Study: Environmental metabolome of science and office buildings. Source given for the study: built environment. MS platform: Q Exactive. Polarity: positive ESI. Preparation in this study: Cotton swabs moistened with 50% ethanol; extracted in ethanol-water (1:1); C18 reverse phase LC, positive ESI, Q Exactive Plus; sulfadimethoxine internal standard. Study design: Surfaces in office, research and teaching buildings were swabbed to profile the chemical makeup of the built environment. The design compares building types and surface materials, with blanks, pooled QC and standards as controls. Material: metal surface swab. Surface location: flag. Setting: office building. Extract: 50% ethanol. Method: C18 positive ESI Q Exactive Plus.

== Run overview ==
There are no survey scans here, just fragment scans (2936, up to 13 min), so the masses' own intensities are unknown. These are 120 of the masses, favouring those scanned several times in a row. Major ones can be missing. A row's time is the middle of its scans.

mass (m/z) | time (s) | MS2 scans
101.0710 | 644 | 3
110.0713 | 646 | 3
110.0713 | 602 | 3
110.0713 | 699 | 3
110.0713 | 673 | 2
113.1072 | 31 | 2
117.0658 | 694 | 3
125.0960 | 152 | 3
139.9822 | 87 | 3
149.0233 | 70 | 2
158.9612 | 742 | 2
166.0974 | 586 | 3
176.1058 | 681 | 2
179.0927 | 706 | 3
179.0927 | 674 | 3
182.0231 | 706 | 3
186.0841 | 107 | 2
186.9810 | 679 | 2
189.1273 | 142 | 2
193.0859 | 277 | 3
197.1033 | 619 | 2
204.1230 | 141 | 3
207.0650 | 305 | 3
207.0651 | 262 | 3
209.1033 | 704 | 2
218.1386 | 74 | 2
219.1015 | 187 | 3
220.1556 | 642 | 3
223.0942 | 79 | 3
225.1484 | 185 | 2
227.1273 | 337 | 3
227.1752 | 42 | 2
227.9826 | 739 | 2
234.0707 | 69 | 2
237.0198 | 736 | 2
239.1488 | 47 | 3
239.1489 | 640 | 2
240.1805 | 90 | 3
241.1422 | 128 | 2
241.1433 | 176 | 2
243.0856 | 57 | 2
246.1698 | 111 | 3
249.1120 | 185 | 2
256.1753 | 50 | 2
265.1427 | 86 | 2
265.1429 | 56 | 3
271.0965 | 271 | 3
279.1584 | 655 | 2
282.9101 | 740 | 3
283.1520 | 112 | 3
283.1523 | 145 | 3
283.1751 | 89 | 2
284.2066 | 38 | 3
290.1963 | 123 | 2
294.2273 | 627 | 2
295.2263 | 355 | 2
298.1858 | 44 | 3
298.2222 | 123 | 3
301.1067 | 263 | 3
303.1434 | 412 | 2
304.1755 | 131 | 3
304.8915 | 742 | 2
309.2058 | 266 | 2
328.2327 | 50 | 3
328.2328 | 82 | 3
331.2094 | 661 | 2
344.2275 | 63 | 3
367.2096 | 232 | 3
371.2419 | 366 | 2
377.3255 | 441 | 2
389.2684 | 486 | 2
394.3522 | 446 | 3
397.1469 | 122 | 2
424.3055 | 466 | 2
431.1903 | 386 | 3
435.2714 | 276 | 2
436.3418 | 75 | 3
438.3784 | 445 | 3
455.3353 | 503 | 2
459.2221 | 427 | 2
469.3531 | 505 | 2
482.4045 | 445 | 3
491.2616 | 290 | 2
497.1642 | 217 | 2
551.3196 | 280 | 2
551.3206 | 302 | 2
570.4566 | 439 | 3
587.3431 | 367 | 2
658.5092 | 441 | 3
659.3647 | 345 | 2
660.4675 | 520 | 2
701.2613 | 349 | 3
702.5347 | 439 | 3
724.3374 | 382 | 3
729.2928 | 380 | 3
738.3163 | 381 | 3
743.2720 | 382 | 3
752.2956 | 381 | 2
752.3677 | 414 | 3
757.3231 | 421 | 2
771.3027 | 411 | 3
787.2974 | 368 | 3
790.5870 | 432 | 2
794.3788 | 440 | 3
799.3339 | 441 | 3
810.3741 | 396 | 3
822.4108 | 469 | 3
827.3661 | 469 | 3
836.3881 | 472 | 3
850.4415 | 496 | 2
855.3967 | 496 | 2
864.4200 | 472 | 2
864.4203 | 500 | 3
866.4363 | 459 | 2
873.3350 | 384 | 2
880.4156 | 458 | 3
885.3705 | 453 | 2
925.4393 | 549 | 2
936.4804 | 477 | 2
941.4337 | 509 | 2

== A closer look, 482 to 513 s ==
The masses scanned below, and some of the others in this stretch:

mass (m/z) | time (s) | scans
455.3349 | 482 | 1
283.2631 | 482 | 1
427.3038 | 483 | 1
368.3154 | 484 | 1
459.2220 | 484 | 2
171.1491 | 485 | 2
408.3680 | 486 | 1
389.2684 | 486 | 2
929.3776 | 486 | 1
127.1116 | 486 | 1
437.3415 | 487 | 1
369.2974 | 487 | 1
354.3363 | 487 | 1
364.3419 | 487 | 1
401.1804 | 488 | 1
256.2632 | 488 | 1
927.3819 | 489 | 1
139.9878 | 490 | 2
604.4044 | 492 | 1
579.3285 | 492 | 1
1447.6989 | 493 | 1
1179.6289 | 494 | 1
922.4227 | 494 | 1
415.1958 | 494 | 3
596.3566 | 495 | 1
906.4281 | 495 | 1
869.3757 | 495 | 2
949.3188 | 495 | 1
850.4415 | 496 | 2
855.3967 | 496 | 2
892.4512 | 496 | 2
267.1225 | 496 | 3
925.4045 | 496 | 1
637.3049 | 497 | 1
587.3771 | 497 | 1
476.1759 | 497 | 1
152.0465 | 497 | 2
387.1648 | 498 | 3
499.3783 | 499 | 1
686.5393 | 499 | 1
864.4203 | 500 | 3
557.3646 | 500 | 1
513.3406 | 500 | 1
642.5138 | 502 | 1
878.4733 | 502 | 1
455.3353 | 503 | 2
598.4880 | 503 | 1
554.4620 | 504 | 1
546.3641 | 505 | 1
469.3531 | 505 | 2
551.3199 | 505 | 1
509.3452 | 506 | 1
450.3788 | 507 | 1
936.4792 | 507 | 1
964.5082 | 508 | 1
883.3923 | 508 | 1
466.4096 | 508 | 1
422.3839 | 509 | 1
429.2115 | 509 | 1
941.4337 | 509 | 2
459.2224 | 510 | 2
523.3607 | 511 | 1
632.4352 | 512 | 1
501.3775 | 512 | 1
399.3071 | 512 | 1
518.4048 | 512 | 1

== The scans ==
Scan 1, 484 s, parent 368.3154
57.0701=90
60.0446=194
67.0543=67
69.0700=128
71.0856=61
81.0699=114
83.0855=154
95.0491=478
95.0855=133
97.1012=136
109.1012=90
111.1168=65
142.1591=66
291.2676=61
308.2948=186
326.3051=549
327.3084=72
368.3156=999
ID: Ion formula probably C22H42NO3+.
Peak assignments:
m/z 57.0701 C4H9+
m/z 60.0446 C2H6NO+
m/z 67.0543 C5H7+
m/z 69.0700 C5H9+
m/z 71.0856 C5H11+
m/z 81.0699 C6H9+
m/z 83.0855 C6H11+
m/z 95.0491 C6H7O+
m/z 95.0855 C7H11+
m/z 97.1012 C7H13+
m/z 109.1012 C8H13+
m/z 111.1168 C8H15+
m/z 142.1591 C9H20N+
m/z 291.2676 C20H35O+ loss of C2H7NO2
m/z 308.2948 C20H38NO+ loss of C2H4O2
m/z 326.3051 C20H40NO2+ loss of C2H2O
m/z 368.3156 precursor

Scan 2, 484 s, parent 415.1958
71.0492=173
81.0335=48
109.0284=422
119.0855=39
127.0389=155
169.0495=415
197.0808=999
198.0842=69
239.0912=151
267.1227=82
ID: Ion formula probably C20H31O9+.
Peak assignments:
m/z 71.0492 C4H7O+
m/z 81.0335 C5H5O+
m/z 109.0284 C6H5O2+
m/z 127.0389 C6H7O3+
m/z 169.0495 C8H9O4+
m/z 197.0808 C10H13O4+
m/z 239.0912 C12H15O5+
m/z 267.1227 C14H19O5+

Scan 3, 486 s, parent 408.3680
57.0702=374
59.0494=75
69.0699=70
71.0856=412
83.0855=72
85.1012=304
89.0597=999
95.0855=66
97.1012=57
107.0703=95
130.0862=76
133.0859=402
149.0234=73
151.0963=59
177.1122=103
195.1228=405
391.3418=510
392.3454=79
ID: Ion C22H50NO5+, likely [M+NH4]+ of C22H46O5; structure open.
Chance of each structure for C22H46O5 [M+NH4]+:
2-[2-[2-(2-tetradecoxyethoxy)ethoxy]ethoxy]ethanol, CCCCCCCCCCCCCCOCCOCCOCCOCCO: 43%
none of these: 57%
Peak assignments:
m/z 57.0702 C4H9+
m/z 59.0494 C3H7O+
m/z 69.0699 C5H9+
m/z 71.0856 C5H11+
m/z 83.0855 C6H11+
m/z 85.1012 C6H13+
m/z 95.0855 C7H11+
m/z 97.1012 C7H13+
m/z 107.0703 C4H11O3+
m/z 151.0963 C6H15O4+
m/z 195.1228 C8H19O5+
m/z 391.3418 C22H47O5+ loss of NH3

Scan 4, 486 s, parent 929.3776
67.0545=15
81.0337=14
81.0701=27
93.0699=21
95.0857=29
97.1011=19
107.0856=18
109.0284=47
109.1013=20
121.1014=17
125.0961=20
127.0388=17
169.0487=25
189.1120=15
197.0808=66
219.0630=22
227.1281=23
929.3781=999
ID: Low-mass fragments fit 127.0388 C6H7O3+, 125.0961 C8H13O+, 121.1014 C9H13+, 109.1013 C8H13+, 109.0284 C6H5O2+, 107.0856 C8H11+, 97.1011 C7H13+, 95.0857 C7H11+, 93.0699 C7H9+, 81.0701 C6H9+, 81.0337 C5H5O+, 67.0545 C5H7+. Formula: undetermined. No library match.

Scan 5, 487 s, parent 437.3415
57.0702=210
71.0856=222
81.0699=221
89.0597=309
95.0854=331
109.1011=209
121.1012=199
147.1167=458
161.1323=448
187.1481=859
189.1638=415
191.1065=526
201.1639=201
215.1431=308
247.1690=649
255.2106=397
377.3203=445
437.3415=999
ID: The ion is C30H45O2+.
Peak assignments:
m/z 57.0702 C4H9+
m/z 71.0856 C5H11+
m/z 81.0699 C6H9+
m/z 95.0854 C7H11+
m/z 109.1011 C8H13+
m/z 121.1012 C9H13+
m/z 147.1167 C11H15+
m/z 161.1323 C12H17+
m/z 187.1481 C14H19+
m/z 189.1638 C14H21+
m/z 191.1065 C12H15O2+
m/z 201.1639 C15H21+
m/z 215.1431 C15H19O+
m/z 247.1690 C16H23O2+
m/z 255.2106 C19H27+
m/z 377.3203 C28H41+ loss of C2H4O2
m/z 437.3415 precursor

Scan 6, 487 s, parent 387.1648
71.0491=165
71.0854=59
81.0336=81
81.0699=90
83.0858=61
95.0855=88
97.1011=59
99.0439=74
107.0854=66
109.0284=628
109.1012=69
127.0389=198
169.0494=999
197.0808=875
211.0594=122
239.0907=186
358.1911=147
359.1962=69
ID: Ion formula probably C18H27O9+.
Chance of each structure for C18H28O10 [M+H-H2O]+:
CC(=O)OCC1OC(O)C(OC(=O)C(C)C)C(OC(=O)C(C)C)C1OC(C)=O (in silico): 4%
CC(=O)OCC1OC(O)C(OC(C)=O)C(OC(=O)C(C)C)C1OC(=O)C(C)C (in silico): 3%
CC(=O)OCC1OC(O)C(OC(=O)C(C)C)C(OC(C)=O)C1OC(=O)C(C)C (in silico): 3%
none of these: 90%
Peak assignments:
m/z 71.0491 C4H7O+
m/z 71.0854 C5H11+
m/z 81.0336 C5H5O+
m/z 81.0699 C6H9+
m/z 83.0858 C6H11+
m/z 95.0855 C7H11+
m/z 97.1011 C7H13+
m/z 99.0439 C5H7O2+
m/z 107.0854 C8H11+
m/z 109.0284 C6H5O2+
m/z 109.1012 C8H13+
m/z 127.0389 C6H7O3+
m/z 169.0494 C8H9O4+
m/z 197.0808 C10H13O4+
m/z 211.0594 C10H11O5+
m/z 239.0907 C12H15O5+

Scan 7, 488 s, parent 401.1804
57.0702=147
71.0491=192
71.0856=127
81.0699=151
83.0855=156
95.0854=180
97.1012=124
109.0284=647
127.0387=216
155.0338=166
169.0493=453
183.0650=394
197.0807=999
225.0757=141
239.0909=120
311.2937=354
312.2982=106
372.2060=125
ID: Ion formula probably C19H29O9+.
Peak assignments:
m/z 57.0702 C4H9+
m/z 71.0491 C4H7O+
m/z 71.0856 C5H11+
m/z 81.0699 C6H9+
m/z 83.0855 C6H11+
m/z 95.0854 C7H11+
m/z 97.1012 C7H13+
m/z 109.0284 C6H5O2+
m/z 127.0387 C6H7O3+
m/z 155.0338 C7H7O4+
m/z 169.0493 C8H9O4+
m/z 183.0650 C9H11O4+
m/z 197.0807 C10H13O4+
m/z 225.0757 C11H13O5+
m/z 239.0909 C12H15O5+

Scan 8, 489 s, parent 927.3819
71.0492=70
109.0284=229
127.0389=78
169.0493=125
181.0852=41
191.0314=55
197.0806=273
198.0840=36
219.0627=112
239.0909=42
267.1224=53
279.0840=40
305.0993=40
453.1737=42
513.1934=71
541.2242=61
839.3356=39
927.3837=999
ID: Low-mass fragments fit 169.0493 C8H9O4+, 127.0389 C6H7O3+, 109.0284 C6H5O2+, 71.0492 C4H7O+. Formula: undetermined. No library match.

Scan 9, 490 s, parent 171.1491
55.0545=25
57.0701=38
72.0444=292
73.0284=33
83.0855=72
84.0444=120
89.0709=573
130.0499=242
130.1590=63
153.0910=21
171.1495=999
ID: Tentatively 3-Cyclohexyl-1,1-dimethylurea, CN(C)C(=O)NC1CCCCC1 or a related isomer (C9H18N2O, [M+H]+).
Chance of each structure for C9H18N2O [M+H]+:
3-Cyclohexyl-1,1-dimethylurea, CN(C)C(=O)NC1CCCCC1: 26%
none of these: 74%
Peak assignments:
m/z 55.0545 C4H7+
m/z 57.0701 C4H9+
m/z 72.0444 C3H6NO+ loss of C6H13N
m/z 83.0855 C6H11+ loss of C3H8N2O
m/z 84.0444 C4H6NO+ loss of C5H13N
m/z 89.0709 C3H9N2O+ loss of C6H10
m/z 171.1495 precursor

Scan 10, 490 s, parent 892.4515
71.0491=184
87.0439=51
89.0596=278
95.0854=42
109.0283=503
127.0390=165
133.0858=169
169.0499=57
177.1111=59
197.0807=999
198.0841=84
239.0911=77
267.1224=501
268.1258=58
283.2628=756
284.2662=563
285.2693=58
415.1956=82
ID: Ion C42H70NO19+, likely [M+NH4]+ of C42H66O19; structure open. This scan alone may not settle the call.
Chance of each structure for C42H66O19 [M+NH4]+:
CC(=O)OC1C(OC(=O)C(C)C)C(COC(=O)C(C)C)OC1(COC(=O)C(C)C)OC1OC(COC(=O)C(C)C)C(OC(=O)C(C)C)C(OC(=O)C(C)C)C1OC(=O)C(C)C: 14%
CC(=O)OCC1OC(OC2OC(COC(=O)C(C)C)C(OC(=O)C(C)C)C(OC(=O)C(C)C)C2OC(=O)C(C)C)C(OC(=O)C(C)C)C(OC(=O)C(C)C)C1OC(=O)C(C)C: 4%
CC(=O)OC1C(COC(=O)C(C)C)OC(OC2OC(COC(=O)C(C)C)C(OC(=O)C(C)C)C(OC(=O)C(C)C)C2OC(=O)C(C)C)C(OC(=O)C(C)C)C1OC(=O)C(C)C: 3%
none of these: 79%
Peak assignments:
m/z 71.0491 C4H7O+
m/z 87.0439 C4H7O2+
m/z 89.0596 C4H9O2+
m/z 95.0854 C7H11+
m/z 109.0283 C6H5O2+
m/z 127.0390 C6H7O3+
m/z 133.0858 C6H13O3+
m/z 169.0499 C8H9O4+
m/z 177.1111 C8H17O4+
m/z 197.0807 C10H13O4+
m/z 239.0911 C12H15O5+
m/z 267.1224 C14H19O5+
m/z 283.2628 C18H35O2+
m/z 415.1956 C20H31O9+

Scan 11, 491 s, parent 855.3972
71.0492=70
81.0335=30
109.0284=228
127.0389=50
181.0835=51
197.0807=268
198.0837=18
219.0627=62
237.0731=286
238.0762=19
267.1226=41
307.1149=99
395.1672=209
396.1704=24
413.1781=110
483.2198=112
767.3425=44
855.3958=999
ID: Tentatively CC(C)C(=O)OCC1OC(COC(=O)C(C)C)(OC2OC(CO)C(OC(=O)C(C)C)C(OC(=O)C(C)C)C2OC(=O)C(C)C)C(OC(=O)C(C)C)C1OC(=O)C(C)C or a related isomer (C40H64O18, [M+Na]+).
Chance of each structure for C40H64O18 [M+Na]+:
CC(C)C(=O)OCC1OC(COC(=O)C(C)C)(OC2OC(CO)C(OC(=O)C(C)C)C(OC(=O)C(C)C)C2OC(=O)C(C)C)C(OC(=O)C(C)C)C1OC(=O)C(C)C: 7%
CC(C)C(=O)OCC1OC(OC2(COC(=O)C(C)C)OC(COC(=O)C(C)C)C(OC(=O)C(C)C)C2OC(=O)C(C)C)C(OC(=O)C(C)C)C(O)C1OC(=O)C(C)C: 3%
none of these: 90%
Peak assignments:
m/z 71.0492 C4H7O+
m/z 81.0335 C5H5O+
m/z 109.0284 C6H5O2+
m/z 127.0389 C6H7O3+
m/z 181.0835 C8H14NaO3+
m/z 197.0807 C10H13O4+
m/z 219.0627 C10H12NaO4+
m/z 237.0731 C10H14NaO5+
m/z 267.1226 C14H19O5+
m/z 307.1149 C14H20NaO6+
m/z 395.1672 C18H28NaO8+
m/z 413.1781 C18H30NaO9+
m/z 483.2198 C22H36NaO10+
m/z 855.3958 precursor

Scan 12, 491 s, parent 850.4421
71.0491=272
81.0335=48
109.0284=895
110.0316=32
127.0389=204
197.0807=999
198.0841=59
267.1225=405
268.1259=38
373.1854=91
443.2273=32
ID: Elutes with scan 11, and together they fit one molecule, C40H64O18, as [M+Na]+ there and [M+NH4]+ here. Tentatively CC(C)C(=O)OCC1OC(COC(=O)C(C)C)(OC2OC(CO)C(OC(=O)C(C)C)C(OC(=O)C(C)C)C2OC(=O)C(C)C)C(OC(=O)C(C)C)C1OC(=O)C(C)C or a related isomer (C40H64O18, [M+NH4]+). Another ion of the same compound would help confirm this.
Peak assignments:
m/z 71.0491 C4H7O+
m/z 81.0335 C5H5O+
m/z 109.0284 C6H5O2+
m/z 127.0389 C6H7O3+
m/z 197.0807 C10H13O4+
m/z 267.1225 C14H19O5+
m/z 373.1854 C18H29O8+

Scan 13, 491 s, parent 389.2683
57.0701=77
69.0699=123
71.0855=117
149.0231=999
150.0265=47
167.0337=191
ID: The ion is C24H37O4+. Likely class: Benzene and substituted derivatives.
Peak assignments:
m/z 57.0701 C4H9+
m/z 69.0699 C5H9+
m/z 71.0855 C5H11+
m/z 149.0231 C8H5O3+
m/z 167.0337 C8H7O4+

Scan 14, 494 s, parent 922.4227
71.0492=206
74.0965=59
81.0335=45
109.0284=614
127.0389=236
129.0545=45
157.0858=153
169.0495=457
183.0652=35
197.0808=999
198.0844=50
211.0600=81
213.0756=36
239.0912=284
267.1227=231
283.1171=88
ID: Low-mass fragments fit 169.0495 C8H9O4+, 157.0858 C8H13O3+, 127.0389 C6H7O3+, 109.0284 C6H5O2+, 74.0965 C4H12N+, 71.0492 C4H7O+. Formula: undetermined. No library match.

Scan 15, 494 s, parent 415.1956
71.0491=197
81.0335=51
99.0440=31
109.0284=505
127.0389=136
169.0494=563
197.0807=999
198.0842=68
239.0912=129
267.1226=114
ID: Ion formula probably C20H31O9+.
Peak assignments:
m/z 71.0491 C4H7O+
m/z 81.0335 C5H5O+
m/z 109.0284 C6H5O2+
m/z 127.0389 C6H7O3+
m/z 169.0494 C8H9O4+
m/z 197.0807 C10H13O4+
m/z 239.0912 C12H15O5+
m/z 267.1226 C14H19O5+

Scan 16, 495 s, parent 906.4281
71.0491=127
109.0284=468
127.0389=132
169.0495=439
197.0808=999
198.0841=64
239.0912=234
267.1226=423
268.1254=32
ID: Low-mass fragments fit 169.0495 C8H9O4+, 127.0389 C6H7O3+, 109.0284 C6H5O2+, 71.0491 C4H7O+. Formula: undetermined. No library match.

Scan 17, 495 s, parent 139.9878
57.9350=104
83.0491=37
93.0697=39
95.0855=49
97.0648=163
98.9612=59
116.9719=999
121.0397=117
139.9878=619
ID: Reads as inorganic or metal-containing ion. This scan alone may not settle the call.

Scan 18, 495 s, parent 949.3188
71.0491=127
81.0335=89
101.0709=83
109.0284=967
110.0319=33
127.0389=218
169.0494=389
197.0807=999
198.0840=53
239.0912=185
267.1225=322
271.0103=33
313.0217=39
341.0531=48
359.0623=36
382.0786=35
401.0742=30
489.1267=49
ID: Ion formula probably C41H57O25+.
Peak assignments:
m/z 71.0491 C4H7O+
m/z 81.0335 C5H5O+
m/z 109.0284 C6H5O2+
m/z 127.0389 C6H7O3+
m/z 169.0494 C8H9O4+
m/z 197.0807 C10H13O4+
m/z 239.0912 C12H15O5+
m/z 267.1225 C14H19O5+

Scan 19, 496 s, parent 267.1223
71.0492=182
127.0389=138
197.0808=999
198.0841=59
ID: Ion C14H19O5+, likely [M+H]+ of C14H18O5; structure open.
Peak assignments:
m/z 71.0492 C4H7O+
m/z 127.0389 C6H7O3+
m/z 197.0808 C10H13O4+ loss of C4H6O

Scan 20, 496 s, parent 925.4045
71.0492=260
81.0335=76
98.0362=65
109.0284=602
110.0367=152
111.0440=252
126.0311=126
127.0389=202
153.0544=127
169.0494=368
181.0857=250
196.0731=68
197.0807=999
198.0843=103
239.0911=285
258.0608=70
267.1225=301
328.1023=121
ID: Low-mass fragments fit 169.0494 C8H9O4+, 153.0544 C8H9O3+, 127.0389 C6H7O3+, 111.0440 C6H7O2+, 109.0284 C6H5O2+, 81.0335 C5H5O+, 71.0492 C4H7O+. Formula: undetermined. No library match.

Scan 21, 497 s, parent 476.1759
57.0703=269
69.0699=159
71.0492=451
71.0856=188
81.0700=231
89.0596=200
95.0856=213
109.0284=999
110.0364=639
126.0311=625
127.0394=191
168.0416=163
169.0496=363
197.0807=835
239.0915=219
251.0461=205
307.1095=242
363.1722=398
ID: Ion formula probably C20H30NO12+.
Chance of each structure for C20H26O12 [M+NH4]+:
CC(=O)OCC1OC(OC2=C(C)OC(C)C2=O)C(OC(C)=O)C(OC(C)=O)C1OC(C)=O: 10%
CC(=O)OCC1OC(OC2C=CC(=O)OC2C)C(OC(C)=O)C(OC(C)=O)C1OC(C)=O: 4%
COC(=O)C=CC=COC1OC(COC(C)=O)C(OC(C)=O)C(OC(C)=O)C1OC(C)=O: 3%
none of these: 83%
Peak assignments:
m/z 57.0703 C4H9+
m/z 69.0699 C5H9+
m/z 71.0492 C4H7O+
m/z 71.0856 C5H11+
m/z 81.0700 C6H9+
m/z 89.0596 C4H9O2+
m/z 95.0856 C7H11+
m/z 109.0284 C6H5O2+
m/z 110.0364 C6H6O2+•
m/z 126.0311 C6H6O3+•
m/z 127.0394 C6H7O3+
m/z 168.0416 C8H8O4+•
m/z 169.0496 C8H9O4+
m/z 197.0807 C10H13O4+
m/z 239.0915 C12H15O5+

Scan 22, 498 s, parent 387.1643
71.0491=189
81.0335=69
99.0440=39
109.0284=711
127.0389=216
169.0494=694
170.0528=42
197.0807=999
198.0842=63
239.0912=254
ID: Ion formula probably C18H27O9+.
Chance of each structure for C18H28O10 [M+H-H2O]+:
CC(=O)OCC1OC(O)C(OC(=O)C(C)C)C(OC(=O)C(C)C)C1OC(C)=O (in silico): 4%
CC(=O)OCC1OC(O)C(OC(C)=O)C(OC(=O)C(C)C)C1OC(=O)C(C)C (in silico): 3%
CC(=O)OCC1OC(O)C(OC(=O)C(C)C)C(OC(C)=O)C1OC(=O)C(C)C (in silico): 3%
none of these: 90%
Peak assignments:
m/z 71.0491 C4H7O+
m/z 81.0335 C5H5O+
m/z 109.0284 C6H5O2+
m/z 127.0389 C6H7O3+
m/z 169.0494 C8H9O4+
m/z 197.0807 C10H13O4+
m/z 239.0912 C12H15O5+

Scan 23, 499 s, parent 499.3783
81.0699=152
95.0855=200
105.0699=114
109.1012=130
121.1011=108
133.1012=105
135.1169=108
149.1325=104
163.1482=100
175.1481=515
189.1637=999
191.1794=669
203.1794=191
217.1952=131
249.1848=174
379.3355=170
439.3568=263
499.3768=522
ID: The ion is C32H51O4+. Likely class: Prenol lipids.
Peak assignments:
m/z 81.0699 C6H9+
m/z 95.0855 C7H11+
m/z 105.0699 C8H9+
m/z 109.1012 C8H13+
m/z 121.1011 C9H13+
m/z 133.1012 C10H13+
m/z 135.1169 C10H15+
m/z 149.1325 C11H17+
m/z 163.1482 C12H19+
m/z 175.1481 C13H19+
m/z 189.1637 C14H21+
m/z 191.1794 C14H23+
m/z 203.1794 C15H23+
m/z 217.1952 C16H25+
m/z 249.1848 C16H25O2+
m/z 379.3355 C28H43+
m/z 439.3568 C30H47O2+ loss of C2H4O2
m/z 499.3768 precursor

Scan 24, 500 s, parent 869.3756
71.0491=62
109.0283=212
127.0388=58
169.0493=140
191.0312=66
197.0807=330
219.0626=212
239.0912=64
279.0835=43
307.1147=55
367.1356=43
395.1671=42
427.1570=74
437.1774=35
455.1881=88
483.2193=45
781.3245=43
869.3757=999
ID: Low-mass fragments fit 169.0493 C8H9O4+, 127.0388 C6H7O3+, 109.0283 C6H5O2+, 71.0491 C4H7O+. Formula: undetermined. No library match.

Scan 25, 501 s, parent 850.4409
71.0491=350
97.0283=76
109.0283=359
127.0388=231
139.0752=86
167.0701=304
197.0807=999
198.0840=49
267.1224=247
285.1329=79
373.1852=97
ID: Comes out with scan 11, and together they fit one molecule, C40H64O18, as [M+Na]+ there and [M+NH4]+ here. So this ion is probably C40H68NO18+.
Peak assignments:
m/z 71.0491 C4H7O+
m/z 97.0283 C5H5O2+
m/z 109.0283 C6H5O2+
m/z 127.0388 C6H7O3+
m/z 139.0752 C8H11O2+
m/z 167.0701 C9H11O3+
m/z 197.0807 C10H13O4+
m/z 267.1224 C14H19O5+
m/z 285.1329 C14H21O6+
m/z 373.1852 C18H29O8+

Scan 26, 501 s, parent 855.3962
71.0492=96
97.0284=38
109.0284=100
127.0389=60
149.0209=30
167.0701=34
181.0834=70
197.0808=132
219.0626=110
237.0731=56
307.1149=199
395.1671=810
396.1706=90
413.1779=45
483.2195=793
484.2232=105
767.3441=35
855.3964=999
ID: Ion C40H64NaO18+, likely [M+Na]+ of C40H64O18; structure open. Likely class: Organooxygen compounds.
Chance of each structure for C40H64O18 [M+Na]+:
CC(C)C(=O)OCC1OC(COC(=O)C(C)C)(OC2OC(CO)C(OC(=O)C(C)C)C(OC(=O)C(C)C)C2OC(=O)C(C)C)C(OC(=O)C(C)C)C1OC(=O)C(C)C: 22%
CC(C)C(=O)OCC1OC(OC2(COC(=O)C(C)C)OC(COC(=O)C(C)C)C(OC(=O)C(C)C)C2OC(=O)C(C)C)C(OC(=O)C(C)C)C(O)C1OC(=O)C(C)C: 15%
CC(C)C(=O)OCC1OC(OC2(COC(=O)C(C)C)OC(CO)C(OC(=O)C(C)C)C2OC(=O)C(C)C)C(OC(=O)C(C)C)C(OC(=O)C(C)C)C1OC(=O)C(C)C (in silico): 5%
none of these: 58%
Peak assignments:
m/z 71.0492 C4H7O+
m/z 97.0284 C5H5O2+
m/z 109.0284 C6H5O2+
m/z 127.0389 C6H7O3+
m/z 167.0701 C9H11O3+
m/z 181.0834 C8H14NaO3+
m/z 197.0808 C10H13O4+
m/z 219.0626 C10H12NaO4+
m/z 237.0731 C10H14NaO5+
m/z 307.1149 C14H20NaO6+
m/z 395.1671 C18H28NaO8+
m/z 413.1779 C18H30NaO9+
m/z 483.2195 C22H36NaO10+
m/z 767.3441 C36H56NaO16+ loss of C4H8O2
m/z 855.3964 precursor

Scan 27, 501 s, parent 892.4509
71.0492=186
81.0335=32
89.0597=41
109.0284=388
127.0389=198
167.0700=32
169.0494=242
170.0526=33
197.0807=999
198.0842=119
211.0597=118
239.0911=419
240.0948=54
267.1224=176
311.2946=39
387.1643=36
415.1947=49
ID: Ion C42H70NO19+, likely [M+NH4]+ of C42H66O19; structure open.
Chance of each structure for C42H66O19 [M+NH4]+:
CC(=O)OC1C(OC(=O)C(C)C)C(COC(=O)C(C)C)OC1(COC(=O)C(C)C)OC1OC(COC(=O)C(C)C)C(OC(=O)C(C)C)C(OC(=O)C(C)C)C1OC(=O)C(C)C: 19%
CC(=O)OCC1OC(OC2OC(COC(=O)C(C)C)C(OC(=O)C(C)C)C(OC(=O)C(C)C)C2OC(=O)C(C)C)C(OC(=O)C(C)C)C(OC(=O)C(C)C)C1OC(=O)C(C)C: 5%
CC(=O)OC1C(COC(=O)C(C)C)OC(OC2OC(COC(=O)C(C)C)C(OC(=O)C(C)C)C(OC(=O)C(C)C)C2OC(=O)C(C)C)C(OC(=O)C(C)C)C1OC(=O)C(C)C: 4%
none of these: 72%
Peak assignments:
m/z 71.0492 C4H7O+
m/z 89.0597 C4H9O2+
m/z 109.0284 C6H5O2+
m/z 127.0389 C6H7O3+
m/z 169.0494 C8H9O4+
m/z 197.0807 C10H13O4+
m/z 211.0597 C10H11O5+
m/z 239.0911 C12H15O5+
m/z 267.1224 C14H19O5+
m/z 415.1947 C20H31O9+

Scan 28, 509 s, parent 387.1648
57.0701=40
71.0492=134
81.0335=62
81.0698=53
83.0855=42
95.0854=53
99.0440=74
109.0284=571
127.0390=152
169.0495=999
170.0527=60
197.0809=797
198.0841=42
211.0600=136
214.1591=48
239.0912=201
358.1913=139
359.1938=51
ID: Ion formula probably C18H27O9+.
Chance of each structure for C18H28O10 [M+H-H2O]+:
CC(=O)OCC1OC(O)C(OC(=O)C(C)C)C(OC(=O)C(C)C)C1OC(C)=O (in silico): 4%
CC(=O)OCC1OC(O)C(OC(C)=O)C(OC(=O)C(C)C)C1OC(=O)C(C)C (in silico): 3%
CC(=O)OCC1OC(O)C(OC(=O)C(C)C)C(OC(C)=O)C1OC(=O)C(C)C (in silico): 3%
none of these: 90%
Peak assignments:
m/z 57.0701 C4H9+
m/z 71.0492 C4H7O+
m/z 81.0335 C5H5O+
m/z 81.0698 C6H9+
m/z 83.0855 C6H11+
m/z 95.0854 C7H11+
m/z 99.0440 C5H7O2+
m/z 109.0284 C6H5O2+
m/z 127.0390 C6H7O3+
m/z 169.0495 C8H9O4+
m/z 197.0809 C10H13O4+
m/z 211.0600 C10H11O5+
m/z 239.0912 C12H15O5+

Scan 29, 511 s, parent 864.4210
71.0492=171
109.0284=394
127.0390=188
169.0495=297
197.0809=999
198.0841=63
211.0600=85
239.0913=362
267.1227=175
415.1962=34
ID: Ion formula probably C40H66NO19+.
Chance of each structure for C40H62O19 [M+NH4]+:
Sucrose acetate isobutyrate, CC(=O)OCC1OC(OC2(COC(C)=O)OC(COC(=O)C(C)C)C(OC(=O)C(C)C)C2OC(=O)C(C)C)C(OC(=O)C(C)C)C(OC(=O)C(C)C)C1OC(=O)C(C)C: 48%
CC(=O)OCC1OC(OC2(COC(=O)C(C)C)OC(COC(C)=O)C(OC(=O)C(C)C)C2OC(=O)C(C)C)C(OC(=O)C(C)C)C(OC(=O)C(C)C)C1OC(=O)C(C)C: 4%
none of these: 48%
Peak assignments:
m/z 71.0492 C4H7O+
m/z 109.0284 C6H5O2+
m/z 127.0390 C6H7O3+
m/z 169.0495 C8H9O4+
m/z 197.0809 C10H13O4+
m/z 211.0600 C10H11O5+
m/z 239.0913 C12H15O5+
m/z 267.1227 C14H19O5+

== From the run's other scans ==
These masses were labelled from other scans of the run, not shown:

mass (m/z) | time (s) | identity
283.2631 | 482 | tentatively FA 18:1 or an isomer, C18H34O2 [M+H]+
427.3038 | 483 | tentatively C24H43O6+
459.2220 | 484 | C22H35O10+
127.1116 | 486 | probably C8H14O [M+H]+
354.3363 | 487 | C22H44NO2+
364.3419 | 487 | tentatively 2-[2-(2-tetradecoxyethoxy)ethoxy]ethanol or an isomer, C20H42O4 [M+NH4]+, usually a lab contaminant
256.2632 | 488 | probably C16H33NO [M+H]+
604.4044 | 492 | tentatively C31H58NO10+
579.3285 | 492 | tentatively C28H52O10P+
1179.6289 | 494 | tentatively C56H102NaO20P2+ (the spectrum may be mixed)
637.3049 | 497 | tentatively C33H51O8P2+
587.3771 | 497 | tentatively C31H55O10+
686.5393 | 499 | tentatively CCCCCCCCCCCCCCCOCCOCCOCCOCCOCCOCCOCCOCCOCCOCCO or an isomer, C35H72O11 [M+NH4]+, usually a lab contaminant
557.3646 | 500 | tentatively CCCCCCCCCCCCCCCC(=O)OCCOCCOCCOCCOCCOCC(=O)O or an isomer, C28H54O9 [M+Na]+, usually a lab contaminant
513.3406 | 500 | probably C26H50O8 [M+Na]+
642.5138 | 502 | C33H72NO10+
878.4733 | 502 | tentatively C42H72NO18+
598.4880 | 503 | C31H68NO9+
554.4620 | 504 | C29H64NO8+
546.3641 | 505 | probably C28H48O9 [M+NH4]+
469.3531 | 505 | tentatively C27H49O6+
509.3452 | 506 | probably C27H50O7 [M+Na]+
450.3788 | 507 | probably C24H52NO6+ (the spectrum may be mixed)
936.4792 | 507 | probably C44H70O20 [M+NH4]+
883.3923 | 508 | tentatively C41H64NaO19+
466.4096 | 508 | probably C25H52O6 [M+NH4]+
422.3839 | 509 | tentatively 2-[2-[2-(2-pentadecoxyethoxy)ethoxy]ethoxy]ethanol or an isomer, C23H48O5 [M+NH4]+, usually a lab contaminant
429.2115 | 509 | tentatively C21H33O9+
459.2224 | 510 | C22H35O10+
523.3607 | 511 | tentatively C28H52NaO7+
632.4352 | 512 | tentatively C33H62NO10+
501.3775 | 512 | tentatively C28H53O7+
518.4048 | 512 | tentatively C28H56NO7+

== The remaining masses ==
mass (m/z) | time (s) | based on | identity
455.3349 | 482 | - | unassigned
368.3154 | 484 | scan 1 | tentatively C22H42NO3+
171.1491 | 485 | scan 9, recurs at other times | tentatively 3-Cyclohexyl-1,1-dimethylurea or an isomer, C9H18N2O [M+H]+ (perhaps background, or a peak's tail)
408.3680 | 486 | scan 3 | probably C22H46O5 [M+NH4]+, in a PEG-type series, so probably a contaminant
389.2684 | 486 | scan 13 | C24H37O4+
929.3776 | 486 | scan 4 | unassigned
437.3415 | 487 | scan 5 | C30H45O2+
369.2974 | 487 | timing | probably [M+Na]+ of the molecule that gives 364.3419 (tentatively 2-[2-(2-tetradecoxyethoxy)ethoxy]ethanol or an isomer), usually a lab contaminant
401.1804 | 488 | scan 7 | tentatively C19H29O9+
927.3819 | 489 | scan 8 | unassigned
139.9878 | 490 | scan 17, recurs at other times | probably an inorganic or metal-containing ion (perhaps background, or a peak's tail)
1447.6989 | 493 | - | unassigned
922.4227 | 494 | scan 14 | unassigned
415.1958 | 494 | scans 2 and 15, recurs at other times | tentatively C20H31O9+ (perhaps background, or a peak's tail)
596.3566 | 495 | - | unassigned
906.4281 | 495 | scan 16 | unassigned
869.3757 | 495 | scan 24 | unassigned
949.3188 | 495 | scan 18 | tentatively C41H57O25+
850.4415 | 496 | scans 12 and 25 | tentatively CC(C)C(=O)OCC1OC(COC(=O)C(C)C)(OC2OC(CO)C(OC(=O)C(C)C)C(OC(=O)C(C)C)C2OC(=O)C(C)C)C(OC(=O)C(C)C)C1OC(=O)C(C)C or an isomer, C40H64O18 [M+NH4]+
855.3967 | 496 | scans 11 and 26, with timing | probably [M+Na]+ of the molecule that gives 850.4415 (C40H64O18)
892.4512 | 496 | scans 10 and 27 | probably C42H66O19 [M+NH4]+
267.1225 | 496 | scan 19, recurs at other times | probably C14H18O5 [M+H]+ (perhaps background, or a peak's tail)
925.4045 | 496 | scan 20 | unassigned
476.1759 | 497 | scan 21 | tentatively C20H30NO12+
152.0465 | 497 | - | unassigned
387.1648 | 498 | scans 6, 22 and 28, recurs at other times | tentatively C18H27O9+ (perhaps background, or a peak's tail)
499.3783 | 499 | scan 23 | C32H51O4+
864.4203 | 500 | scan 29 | tentatively C40H66NO19+
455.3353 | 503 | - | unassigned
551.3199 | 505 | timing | probably [M+Na]+ of the molecule that gives 546.3641 (C28H48O9)
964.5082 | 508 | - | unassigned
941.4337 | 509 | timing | probably [M+Na]+ of the molecule that gives 936.4792 (C44H70O20)
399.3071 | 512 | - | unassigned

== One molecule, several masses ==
- At 487 s, 2 masses probably come from one molecule, tentatively 2-[2-(2-tetradecoxyethoxy)ethoxy]ethanol or an isomer (C20H42O4), usually a lab contaminant: 364.3419 [M+NH4]+ and 369.2974 [M+Na]+.
- At 496 s, 2 masses probably come from one molecule, tentatively CC(C)C(=O)OCC1OC(COC(=O)C(C)C)(OC2OC(CO)C(OC(=O)C(C)C)C(OC(=O)C(C)C)C2OC(=O)C(C)C)C(OC(=O)C(C)C)C1OC(=O)C(C)C or an isomer (C40H64O18): 850.4415 [M+NH4]+ and 855.3967 [M+Na]+.
- At 505 s, 2 masses probably come from one molecule, C28H48O9: 546.3641 [M+NH4]+ and 551.3199 [M+Na]+.
- At 507 s, 2 masses probably come from one molecule, C44H70O20: 936.4792 [M+NH4]+ and 941.4337 [M+Na]+.